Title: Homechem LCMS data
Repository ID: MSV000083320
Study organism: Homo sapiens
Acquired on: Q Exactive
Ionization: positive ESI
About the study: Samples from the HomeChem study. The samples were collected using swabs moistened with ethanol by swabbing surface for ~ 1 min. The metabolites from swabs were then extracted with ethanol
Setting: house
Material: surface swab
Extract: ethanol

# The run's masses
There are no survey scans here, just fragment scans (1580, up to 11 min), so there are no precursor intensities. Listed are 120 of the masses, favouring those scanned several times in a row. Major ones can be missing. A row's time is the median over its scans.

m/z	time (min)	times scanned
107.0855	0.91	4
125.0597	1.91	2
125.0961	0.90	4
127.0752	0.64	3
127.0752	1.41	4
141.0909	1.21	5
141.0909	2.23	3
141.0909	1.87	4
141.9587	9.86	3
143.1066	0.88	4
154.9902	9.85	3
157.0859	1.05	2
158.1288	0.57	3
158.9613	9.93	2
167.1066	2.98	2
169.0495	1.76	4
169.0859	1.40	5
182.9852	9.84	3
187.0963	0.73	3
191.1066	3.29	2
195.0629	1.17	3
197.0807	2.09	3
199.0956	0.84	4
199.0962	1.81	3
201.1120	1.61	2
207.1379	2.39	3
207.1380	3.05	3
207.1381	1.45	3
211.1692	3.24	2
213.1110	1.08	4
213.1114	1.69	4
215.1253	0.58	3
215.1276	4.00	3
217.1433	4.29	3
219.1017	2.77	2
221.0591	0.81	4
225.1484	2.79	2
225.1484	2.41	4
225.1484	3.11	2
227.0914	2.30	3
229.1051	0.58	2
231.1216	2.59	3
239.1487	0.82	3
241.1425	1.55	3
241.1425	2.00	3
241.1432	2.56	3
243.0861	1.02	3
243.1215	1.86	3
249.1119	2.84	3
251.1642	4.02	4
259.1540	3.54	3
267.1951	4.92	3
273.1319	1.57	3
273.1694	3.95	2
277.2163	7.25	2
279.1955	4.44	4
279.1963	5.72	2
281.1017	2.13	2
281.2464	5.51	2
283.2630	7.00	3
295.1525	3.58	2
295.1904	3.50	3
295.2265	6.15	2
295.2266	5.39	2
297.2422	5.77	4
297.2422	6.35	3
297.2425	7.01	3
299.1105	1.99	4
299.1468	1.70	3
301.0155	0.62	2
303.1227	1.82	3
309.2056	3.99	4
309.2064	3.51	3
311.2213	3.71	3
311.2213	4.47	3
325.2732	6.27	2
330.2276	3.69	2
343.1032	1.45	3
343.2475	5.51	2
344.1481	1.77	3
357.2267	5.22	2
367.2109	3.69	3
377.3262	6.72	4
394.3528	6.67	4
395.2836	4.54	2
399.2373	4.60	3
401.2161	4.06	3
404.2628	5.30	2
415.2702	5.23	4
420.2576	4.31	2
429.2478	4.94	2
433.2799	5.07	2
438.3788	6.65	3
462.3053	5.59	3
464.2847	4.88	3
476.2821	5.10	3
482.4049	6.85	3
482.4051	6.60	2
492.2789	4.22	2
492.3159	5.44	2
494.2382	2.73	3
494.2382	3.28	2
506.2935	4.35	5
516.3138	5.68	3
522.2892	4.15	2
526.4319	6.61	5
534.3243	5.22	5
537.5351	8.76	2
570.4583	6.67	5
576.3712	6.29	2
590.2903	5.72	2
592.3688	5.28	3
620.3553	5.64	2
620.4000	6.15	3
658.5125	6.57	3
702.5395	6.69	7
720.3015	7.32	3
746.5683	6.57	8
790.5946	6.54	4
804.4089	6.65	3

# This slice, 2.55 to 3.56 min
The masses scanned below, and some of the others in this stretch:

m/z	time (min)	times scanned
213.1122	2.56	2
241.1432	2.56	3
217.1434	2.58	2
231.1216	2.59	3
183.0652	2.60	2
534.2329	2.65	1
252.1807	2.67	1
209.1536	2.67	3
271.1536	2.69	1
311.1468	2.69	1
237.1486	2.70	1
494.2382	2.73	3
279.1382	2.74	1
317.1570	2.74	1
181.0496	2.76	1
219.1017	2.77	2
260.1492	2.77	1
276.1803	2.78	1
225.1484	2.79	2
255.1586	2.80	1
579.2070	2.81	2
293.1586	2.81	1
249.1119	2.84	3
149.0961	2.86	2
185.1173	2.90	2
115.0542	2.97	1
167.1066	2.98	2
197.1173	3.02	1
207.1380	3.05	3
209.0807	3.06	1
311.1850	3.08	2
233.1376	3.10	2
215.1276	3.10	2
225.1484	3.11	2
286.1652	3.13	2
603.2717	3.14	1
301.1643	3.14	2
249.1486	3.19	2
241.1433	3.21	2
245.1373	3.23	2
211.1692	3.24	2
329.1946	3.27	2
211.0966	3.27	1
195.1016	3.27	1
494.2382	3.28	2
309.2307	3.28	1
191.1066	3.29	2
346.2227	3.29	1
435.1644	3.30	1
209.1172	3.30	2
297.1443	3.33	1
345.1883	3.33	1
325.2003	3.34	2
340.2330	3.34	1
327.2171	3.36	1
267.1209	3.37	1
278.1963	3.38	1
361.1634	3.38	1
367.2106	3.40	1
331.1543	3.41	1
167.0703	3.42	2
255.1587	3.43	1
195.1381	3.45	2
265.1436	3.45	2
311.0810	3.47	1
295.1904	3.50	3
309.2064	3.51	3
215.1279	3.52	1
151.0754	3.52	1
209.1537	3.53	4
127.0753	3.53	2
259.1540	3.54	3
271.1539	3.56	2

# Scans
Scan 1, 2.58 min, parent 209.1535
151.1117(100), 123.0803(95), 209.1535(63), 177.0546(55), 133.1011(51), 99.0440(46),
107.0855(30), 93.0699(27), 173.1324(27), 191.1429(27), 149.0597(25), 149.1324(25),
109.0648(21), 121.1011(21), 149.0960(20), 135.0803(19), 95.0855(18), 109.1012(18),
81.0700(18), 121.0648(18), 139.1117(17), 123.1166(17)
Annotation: Ion C13H21O2+, likely [M+H]+ of C13H20O2; structure open. Estimated probability 0.77.

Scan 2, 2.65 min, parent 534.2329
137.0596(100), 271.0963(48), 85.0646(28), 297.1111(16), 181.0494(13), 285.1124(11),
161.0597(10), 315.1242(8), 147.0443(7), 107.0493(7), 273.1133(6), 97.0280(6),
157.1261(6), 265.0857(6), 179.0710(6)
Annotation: Ion C27H36NO10+, likely [M+NH4]+ of C27H32O10; structure open. This scan alone may not settle the call. Estimated probability 0.79.
Possible structures for C27H32O10 [M+NH4]+ (probability):
COc1cc(C(O)C(CO)Oc2ccc(C(O)C(CO)c3ccc(O)c(OC)c3)cc2OC)ccc1O (0.26)
COc1cc(C(O)C(CO)Oc2ccc(C(O)C(CO)Oc3ccccc3OC)cc2OC)ccc1O (0.05)
none of these (0.69)

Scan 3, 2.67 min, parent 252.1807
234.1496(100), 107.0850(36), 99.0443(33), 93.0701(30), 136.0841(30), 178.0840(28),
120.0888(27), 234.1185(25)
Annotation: Ion formula probably C11H26NO5+. Another ion of the same compound would help confirm this.

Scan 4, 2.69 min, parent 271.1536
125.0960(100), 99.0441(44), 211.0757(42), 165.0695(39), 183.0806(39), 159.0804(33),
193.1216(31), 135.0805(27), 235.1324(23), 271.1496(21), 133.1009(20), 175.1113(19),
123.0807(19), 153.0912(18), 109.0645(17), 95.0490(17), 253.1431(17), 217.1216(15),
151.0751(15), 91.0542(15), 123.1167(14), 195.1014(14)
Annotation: Ion C14H23O5+, likely [M+H]+ of C14H22O5; structure open. Estimated probability 0.81.

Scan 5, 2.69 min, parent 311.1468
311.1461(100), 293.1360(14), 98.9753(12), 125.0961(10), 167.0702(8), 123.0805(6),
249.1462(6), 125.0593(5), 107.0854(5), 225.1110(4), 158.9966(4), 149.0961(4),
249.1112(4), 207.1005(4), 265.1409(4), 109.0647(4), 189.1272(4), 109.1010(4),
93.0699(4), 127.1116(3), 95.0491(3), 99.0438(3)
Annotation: Composition C14H24NaO6+; not identified further. This scan alone may not settle the call. Estimated probability 0.94.

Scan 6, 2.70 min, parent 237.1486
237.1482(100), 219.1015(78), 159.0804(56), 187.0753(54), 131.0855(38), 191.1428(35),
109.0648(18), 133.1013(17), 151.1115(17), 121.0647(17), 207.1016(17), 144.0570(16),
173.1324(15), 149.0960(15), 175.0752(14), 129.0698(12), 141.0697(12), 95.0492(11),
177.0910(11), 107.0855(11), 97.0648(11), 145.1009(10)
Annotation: Composition C14H21O3+; not identified further. Estimated probability 0.94.

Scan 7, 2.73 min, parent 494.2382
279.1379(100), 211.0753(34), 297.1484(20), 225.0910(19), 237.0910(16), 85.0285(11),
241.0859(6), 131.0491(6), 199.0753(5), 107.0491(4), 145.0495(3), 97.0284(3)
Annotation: Ion C25H36NO9+, likely [M+NH4]+ of C25H32O9; structure open. Estimated probability 0.98.

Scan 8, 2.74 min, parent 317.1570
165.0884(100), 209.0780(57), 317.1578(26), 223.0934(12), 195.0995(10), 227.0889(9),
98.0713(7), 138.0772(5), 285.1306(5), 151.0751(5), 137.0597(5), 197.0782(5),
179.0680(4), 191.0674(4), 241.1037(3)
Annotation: Fragments with one fitting formula: 138.0772 C5H8N5+, 98.0713 C4H8N3+.

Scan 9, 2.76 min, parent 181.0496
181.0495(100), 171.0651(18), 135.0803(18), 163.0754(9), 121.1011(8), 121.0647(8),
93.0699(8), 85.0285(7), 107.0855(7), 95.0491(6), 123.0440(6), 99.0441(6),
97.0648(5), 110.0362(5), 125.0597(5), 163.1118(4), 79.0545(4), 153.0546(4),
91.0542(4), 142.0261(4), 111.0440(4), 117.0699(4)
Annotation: Composition C9H9O4+; not identified further. May be an in-source fragment. Estimated probability 1.00.

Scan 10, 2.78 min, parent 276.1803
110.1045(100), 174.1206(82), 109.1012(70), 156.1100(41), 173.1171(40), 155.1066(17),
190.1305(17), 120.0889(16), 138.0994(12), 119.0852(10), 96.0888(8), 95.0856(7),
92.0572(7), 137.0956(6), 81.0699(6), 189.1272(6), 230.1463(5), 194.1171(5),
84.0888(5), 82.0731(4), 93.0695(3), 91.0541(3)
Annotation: Composition C13H26NO5+; not identified further. This scan alone may not settle the call. Much of the strong signal is not assigned to this ion.

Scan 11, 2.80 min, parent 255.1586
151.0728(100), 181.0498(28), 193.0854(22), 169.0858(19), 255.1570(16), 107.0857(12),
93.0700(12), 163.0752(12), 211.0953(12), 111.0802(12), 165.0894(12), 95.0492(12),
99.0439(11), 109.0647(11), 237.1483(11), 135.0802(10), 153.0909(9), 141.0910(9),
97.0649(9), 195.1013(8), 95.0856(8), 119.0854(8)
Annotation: Ion C14H23O4+, likely [M+H]+ of C14H22O4; structure open.

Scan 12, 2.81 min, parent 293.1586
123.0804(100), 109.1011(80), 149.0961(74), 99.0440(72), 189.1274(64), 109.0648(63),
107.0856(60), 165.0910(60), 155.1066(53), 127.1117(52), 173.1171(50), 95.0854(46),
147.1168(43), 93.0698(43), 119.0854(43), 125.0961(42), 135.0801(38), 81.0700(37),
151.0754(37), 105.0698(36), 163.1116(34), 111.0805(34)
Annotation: A weak lead: MG 10:1;O3, C13H24O7, [M+H]+. This scan alone may not settle the call. Estimated probability 0.67.

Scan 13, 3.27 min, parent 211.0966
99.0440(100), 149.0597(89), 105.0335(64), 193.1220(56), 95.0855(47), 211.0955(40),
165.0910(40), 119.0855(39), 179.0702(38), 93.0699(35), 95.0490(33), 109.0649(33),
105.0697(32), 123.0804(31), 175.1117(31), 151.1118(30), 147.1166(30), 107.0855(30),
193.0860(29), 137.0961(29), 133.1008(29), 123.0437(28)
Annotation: Tentatively 2-(2-Hydroxyethoxy)ethyl benzoate, O=C(OCCOCCO)c1ccccc1 (C11H14O4, [M+H]+). Estimated probability 0.53. Class: Benzene and substituted derivatives.
Possible structures for C11H14O4 [M+H]+ (probability):
2-(2-Hydroxyethoxy)ethyl benzoate, O=C(OCCOCCO)c1ccccc1 (0.53)
none of these (0.47)

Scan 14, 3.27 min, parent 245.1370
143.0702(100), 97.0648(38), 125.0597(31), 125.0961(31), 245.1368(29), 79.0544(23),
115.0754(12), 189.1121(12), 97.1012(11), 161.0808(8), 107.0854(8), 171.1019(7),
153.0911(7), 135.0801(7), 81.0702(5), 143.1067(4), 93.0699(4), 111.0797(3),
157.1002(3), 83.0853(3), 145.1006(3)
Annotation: Ion formula probably C12H21O5+. Another ion of the same compound would help confirm this. Estimated probability 0.82.

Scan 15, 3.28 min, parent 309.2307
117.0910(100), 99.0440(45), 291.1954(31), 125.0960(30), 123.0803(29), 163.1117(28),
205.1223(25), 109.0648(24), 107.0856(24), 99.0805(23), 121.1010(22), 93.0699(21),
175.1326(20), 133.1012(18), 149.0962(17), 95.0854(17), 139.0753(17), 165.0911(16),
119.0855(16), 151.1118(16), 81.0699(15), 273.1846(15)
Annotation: Fragments with one fitting formula: 117.0910 C6H13O2+, 109.0648 C7H9O+, 107.0856 C8H11+, 99.0805 C6H11O+, 99.0440 C5H7O2+.

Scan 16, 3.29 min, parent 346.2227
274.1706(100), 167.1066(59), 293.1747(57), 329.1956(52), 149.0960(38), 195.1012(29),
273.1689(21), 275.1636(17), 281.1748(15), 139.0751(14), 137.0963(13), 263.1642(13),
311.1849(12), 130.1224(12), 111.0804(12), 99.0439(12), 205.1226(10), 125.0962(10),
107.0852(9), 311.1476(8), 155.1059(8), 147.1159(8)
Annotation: Ion C17H32NO6+, likely [M+NH4]+ of C17H28O6; structure open. Estimated probability 0.94.

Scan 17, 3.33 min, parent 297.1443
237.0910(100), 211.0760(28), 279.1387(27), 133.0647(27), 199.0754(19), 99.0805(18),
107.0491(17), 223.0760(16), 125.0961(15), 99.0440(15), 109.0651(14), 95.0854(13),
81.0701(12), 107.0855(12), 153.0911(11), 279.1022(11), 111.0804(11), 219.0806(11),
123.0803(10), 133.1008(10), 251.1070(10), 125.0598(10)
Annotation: Fragments with one fitting formula: 109.0651 C7H9O+, 107.0491 C7H7O+, 99.0805 C6H11O+, 99.0440 C5H7O2+, 95.0854 C7H11+.

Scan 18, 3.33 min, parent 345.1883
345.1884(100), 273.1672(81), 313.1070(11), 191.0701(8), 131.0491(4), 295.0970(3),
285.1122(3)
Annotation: Ion C15H30NaO7+, likely [M+Na]+ of C15H30O7; structure open. Another ion of the same compound would help confirm this. Estimated probability 0.89.

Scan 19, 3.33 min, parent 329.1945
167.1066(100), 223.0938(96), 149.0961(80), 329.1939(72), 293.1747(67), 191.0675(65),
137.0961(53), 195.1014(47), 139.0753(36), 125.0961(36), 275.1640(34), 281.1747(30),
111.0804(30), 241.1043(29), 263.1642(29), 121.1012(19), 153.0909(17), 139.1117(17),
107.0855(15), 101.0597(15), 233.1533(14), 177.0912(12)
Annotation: Ion C17H29O6+, likely [M+H]+ of C17H28O6; structure open. Estimated probability 0.80.

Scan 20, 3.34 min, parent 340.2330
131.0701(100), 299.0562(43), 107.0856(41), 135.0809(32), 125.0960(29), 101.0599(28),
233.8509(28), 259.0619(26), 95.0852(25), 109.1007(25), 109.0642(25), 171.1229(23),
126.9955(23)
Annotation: Comes out with scan 18, and together they fit one molecule, C15H30O7, as [M+Na]+ there and [M+NH4]+ here. The ion is then C15H34NO7+.

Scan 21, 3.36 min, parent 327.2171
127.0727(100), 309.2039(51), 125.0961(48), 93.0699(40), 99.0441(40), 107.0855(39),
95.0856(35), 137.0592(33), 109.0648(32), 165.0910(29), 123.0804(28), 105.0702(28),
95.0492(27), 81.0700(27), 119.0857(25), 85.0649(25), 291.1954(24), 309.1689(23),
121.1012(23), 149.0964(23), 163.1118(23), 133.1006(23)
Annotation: Ion formula probably C18H31O5+. Estimated probability 0.83.

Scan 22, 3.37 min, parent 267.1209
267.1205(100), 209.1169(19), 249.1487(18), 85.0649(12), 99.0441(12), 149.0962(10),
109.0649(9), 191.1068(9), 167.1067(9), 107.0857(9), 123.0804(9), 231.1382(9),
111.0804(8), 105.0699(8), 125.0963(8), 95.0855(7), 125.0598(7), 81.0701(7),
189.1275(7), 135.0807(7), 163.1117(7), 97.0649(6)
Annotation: Ion C12H20NaO5+, likely [M+Na]+ of C12H20O5; structure open. Estimated probability 0.86.

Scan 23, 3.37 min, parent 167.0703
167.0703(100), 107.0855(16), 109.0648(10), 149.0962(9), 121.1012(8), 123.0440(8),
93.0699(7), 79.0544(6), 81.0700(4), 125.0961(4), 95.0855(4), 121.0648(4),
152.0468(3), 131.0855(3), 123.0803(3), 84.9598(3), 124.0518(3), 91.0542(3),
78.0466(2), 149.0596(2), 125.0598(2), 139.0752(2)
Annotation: Ion C9H11O3+, likely [M+H]+ of C9H10O3; structure open. Estimated probability 0.85.

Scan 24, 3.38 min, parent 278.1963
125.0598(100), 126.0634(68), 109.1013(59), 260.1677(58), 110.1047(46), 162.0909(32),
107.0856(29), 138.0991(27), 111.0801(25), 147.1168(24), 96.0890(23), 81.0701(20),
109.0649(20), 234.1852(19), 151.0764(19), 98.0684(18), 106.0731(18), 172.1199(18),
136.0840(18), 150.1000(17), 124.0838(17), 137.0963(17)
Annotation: Ion formula probably C13H28NO5+. This scan alone may not settle the call.

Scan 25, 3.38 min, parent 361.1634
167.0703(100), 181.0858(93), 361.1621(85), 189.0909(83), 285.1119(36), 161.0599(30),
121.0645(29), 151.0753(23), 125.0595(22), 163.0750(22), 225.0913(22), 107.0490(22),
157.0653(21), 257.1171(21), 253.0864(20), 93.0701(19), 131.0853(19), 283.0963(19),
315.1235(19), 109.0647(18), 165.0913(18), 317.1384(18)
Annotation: Elutes with scan 18, and the two masses fit one molecule, C15H30O7, as [M+Na]+ there and [M+K]+ here. From this scan alone: Possibly a dimer of the ion at 181.0858. Candidate ion formulas, none certain: C20H25O6+, score 0.58. Fragments with one fitting formula: 131.0853 C10H11+, 125.0595 C7H9O2+, 121.0645 C8H9O+, 107.0490 C7H7O+, 93.0701 C7H9+.

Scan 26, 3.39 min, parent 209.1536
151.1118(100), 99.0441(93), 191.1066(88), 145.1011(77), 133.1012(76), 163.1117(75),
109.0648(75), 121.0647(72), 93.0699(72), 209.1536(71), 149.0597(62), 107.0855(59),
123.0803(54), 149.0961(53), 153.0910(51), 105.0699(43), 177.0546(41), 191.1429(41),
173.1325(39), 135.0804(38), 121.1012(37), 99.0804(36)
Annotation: Ion C13H21O2+, likely [M+H]+ of C13H20O2; structure open. Estimated probability 0.82.

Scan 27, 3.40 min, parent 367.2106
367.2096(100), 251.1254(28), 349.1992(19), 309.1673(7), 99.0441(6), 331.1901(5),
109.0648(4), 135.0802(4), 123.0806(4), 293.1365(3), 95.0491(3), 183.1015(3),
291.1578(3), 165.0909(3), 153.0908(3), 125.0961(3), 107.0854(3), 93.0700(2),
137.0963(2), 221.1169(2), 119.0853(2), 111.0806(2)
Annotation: Likely magnesium adduct ion: MgC16H36O5Cl+. Estimated probability 0.67.

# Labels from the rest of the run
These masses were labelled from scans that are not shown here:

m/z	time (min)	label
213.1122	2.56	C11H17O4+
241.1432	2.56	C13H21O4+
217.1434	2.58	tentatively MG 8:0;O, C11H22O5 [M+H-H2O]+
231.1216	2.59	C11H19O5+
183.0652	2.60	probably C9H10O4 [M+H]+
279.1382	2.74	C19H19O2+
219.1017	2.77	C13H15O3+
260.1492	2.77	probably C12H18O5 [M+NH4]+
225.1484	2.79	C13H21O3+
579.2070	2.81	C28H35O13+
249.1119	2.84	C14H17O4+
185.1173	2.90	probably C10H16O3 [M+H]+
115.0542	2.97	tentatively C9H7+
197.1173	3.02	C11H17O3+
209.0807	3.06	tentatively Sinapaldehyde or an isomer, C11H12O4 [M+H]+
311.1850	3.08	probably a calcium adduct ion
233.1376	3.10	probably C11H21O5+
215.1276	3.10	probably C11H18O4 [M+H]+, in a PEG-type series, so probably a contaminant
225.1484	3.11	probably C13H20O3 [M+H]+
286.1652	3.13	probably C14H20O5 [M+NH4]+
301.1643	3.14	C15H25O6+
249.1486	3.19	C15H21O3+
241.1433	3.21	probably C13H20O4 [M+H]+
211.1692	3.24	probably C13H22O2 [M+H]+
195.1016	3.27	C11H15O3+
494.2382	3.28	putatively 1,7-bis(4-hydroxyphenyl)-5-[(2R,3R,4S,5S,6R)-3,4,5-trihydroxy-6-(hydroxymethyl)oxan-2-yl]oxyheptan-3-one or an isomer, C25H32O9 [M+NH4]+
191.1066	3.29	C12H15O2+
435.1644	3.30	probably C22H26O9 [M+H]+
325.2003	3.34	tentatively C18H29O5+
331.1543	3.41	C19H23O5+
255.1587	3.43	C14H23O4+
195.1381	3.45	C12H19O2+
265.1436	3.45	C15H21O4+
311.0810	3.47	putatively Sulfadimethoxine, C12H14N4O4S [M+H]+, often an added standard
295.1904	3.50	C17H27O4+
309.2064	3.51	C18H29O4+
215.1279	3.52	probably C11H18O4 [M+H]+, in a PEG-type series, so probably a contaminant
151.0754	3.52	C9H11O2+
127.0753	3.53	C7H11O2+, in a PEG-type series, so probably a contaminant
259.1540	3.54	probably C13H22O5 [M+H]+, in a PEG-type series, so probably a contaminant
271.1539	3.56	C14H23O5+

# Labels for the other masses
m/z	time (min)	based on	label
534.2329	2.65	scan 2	probably C27H32O10 [M+NH4]+
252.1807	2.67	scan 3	tentatively C11H26NO5+
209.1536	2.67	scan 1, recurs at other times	probably C13H20O2 [M+H]+ (perhaps background, or a peak's tail)
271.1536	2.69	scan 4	probably C14H22O5 [M+H]+
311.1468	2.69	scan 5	probably C14H24NaO6+
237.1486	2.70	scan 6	C14H21O3+
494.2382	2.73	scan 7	probably C25H32O9 [M+NH4]+
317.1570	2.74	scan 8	not assigned
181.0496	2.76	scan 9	C9H9O4+
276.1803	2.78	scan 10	probably C13H26NO5+ (the spectrum may be mixed)
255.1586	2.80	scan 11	probably C14H22O4 [M+H]+
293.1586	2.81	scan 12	tentatively MG 10:1;O3, C13H24O7 [M+H]+
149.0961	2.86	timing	probably [M+H-2H2O]+ of the molecule that gives 185.1173 (C10H16O3)
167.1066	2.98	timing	probably [M+H-H2O]+ of the molecule that gives 185.1173 (C10H16O3)
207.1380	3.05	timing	probably [M+H-H2O]+ of the molecule that gives 225.1484 (C13H20O3)
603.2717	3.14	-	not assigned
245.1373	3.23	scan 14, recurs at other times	tentatively C12H21O5+ (perhaps background, or a peak's tail)
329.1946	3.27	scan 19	probably C17H28O6 [M+H]+
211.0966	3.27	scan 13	tentatively 2-(2-Hydroxyethoxy)ethyl benzoate, C11H14O4 [M+H]+, usually a lab contaminant
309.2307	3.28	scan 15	not assigned
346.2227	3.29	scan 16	probably C17H28O6 [M+NH4]+
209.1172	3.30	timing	probably [M+H-2H2O]+ of the molecule that gives 267.1209 (C12H20O5)
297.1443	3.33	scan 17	not assigned
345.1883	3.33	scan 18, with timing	probably [M+Na]+ of the molecule that gives 340.2330 (C15H30O7)
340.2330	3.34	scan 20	probably C15H30O7 [M+NH4]+
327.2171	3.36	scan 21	tentatively C18H31O5+
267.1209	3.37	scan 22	probably C12H20O5 [M+Na]+
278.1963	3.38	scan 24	tentatively C13H28NO5+
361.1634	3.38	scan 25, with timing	probably [M+K]+ of the molecule that gives 340.2330 (C15H30O7)
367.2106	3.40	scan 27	probably a magnesium adduct ion
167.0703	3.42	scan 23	probably C9H10O3 [M+H]+
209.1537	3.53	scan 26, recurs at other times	probably C13H20O2 [M+H]+ (perhaps background, or a peak's tail)

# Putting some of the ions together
- At 2.90 min, 3 masses probably come from one molecule, C10H16O3: 185.1173 [M+H]+, 167.1066 [M+H-H2O]+ and 149.0961 [M+H-2H2O]+.
- At 3.11 min, 2 masses probably come from one molecule, C13H20O3: 225.1484 [M+H]+ and 207.1380 [M+H-H2O]+.
- At 3.34 min, 3 masses probably come from one molecule, C15H30O7: 340.2330 [M+NH4]+, 345.1883 [M+Na]+ and 361.1634 [M+K]+.
- At 3.37 min, 2 masses probably come from one molecule, C12H20O5: 267.1209 [M+Na]+ and 209.1172 [M+H-2H2O]+.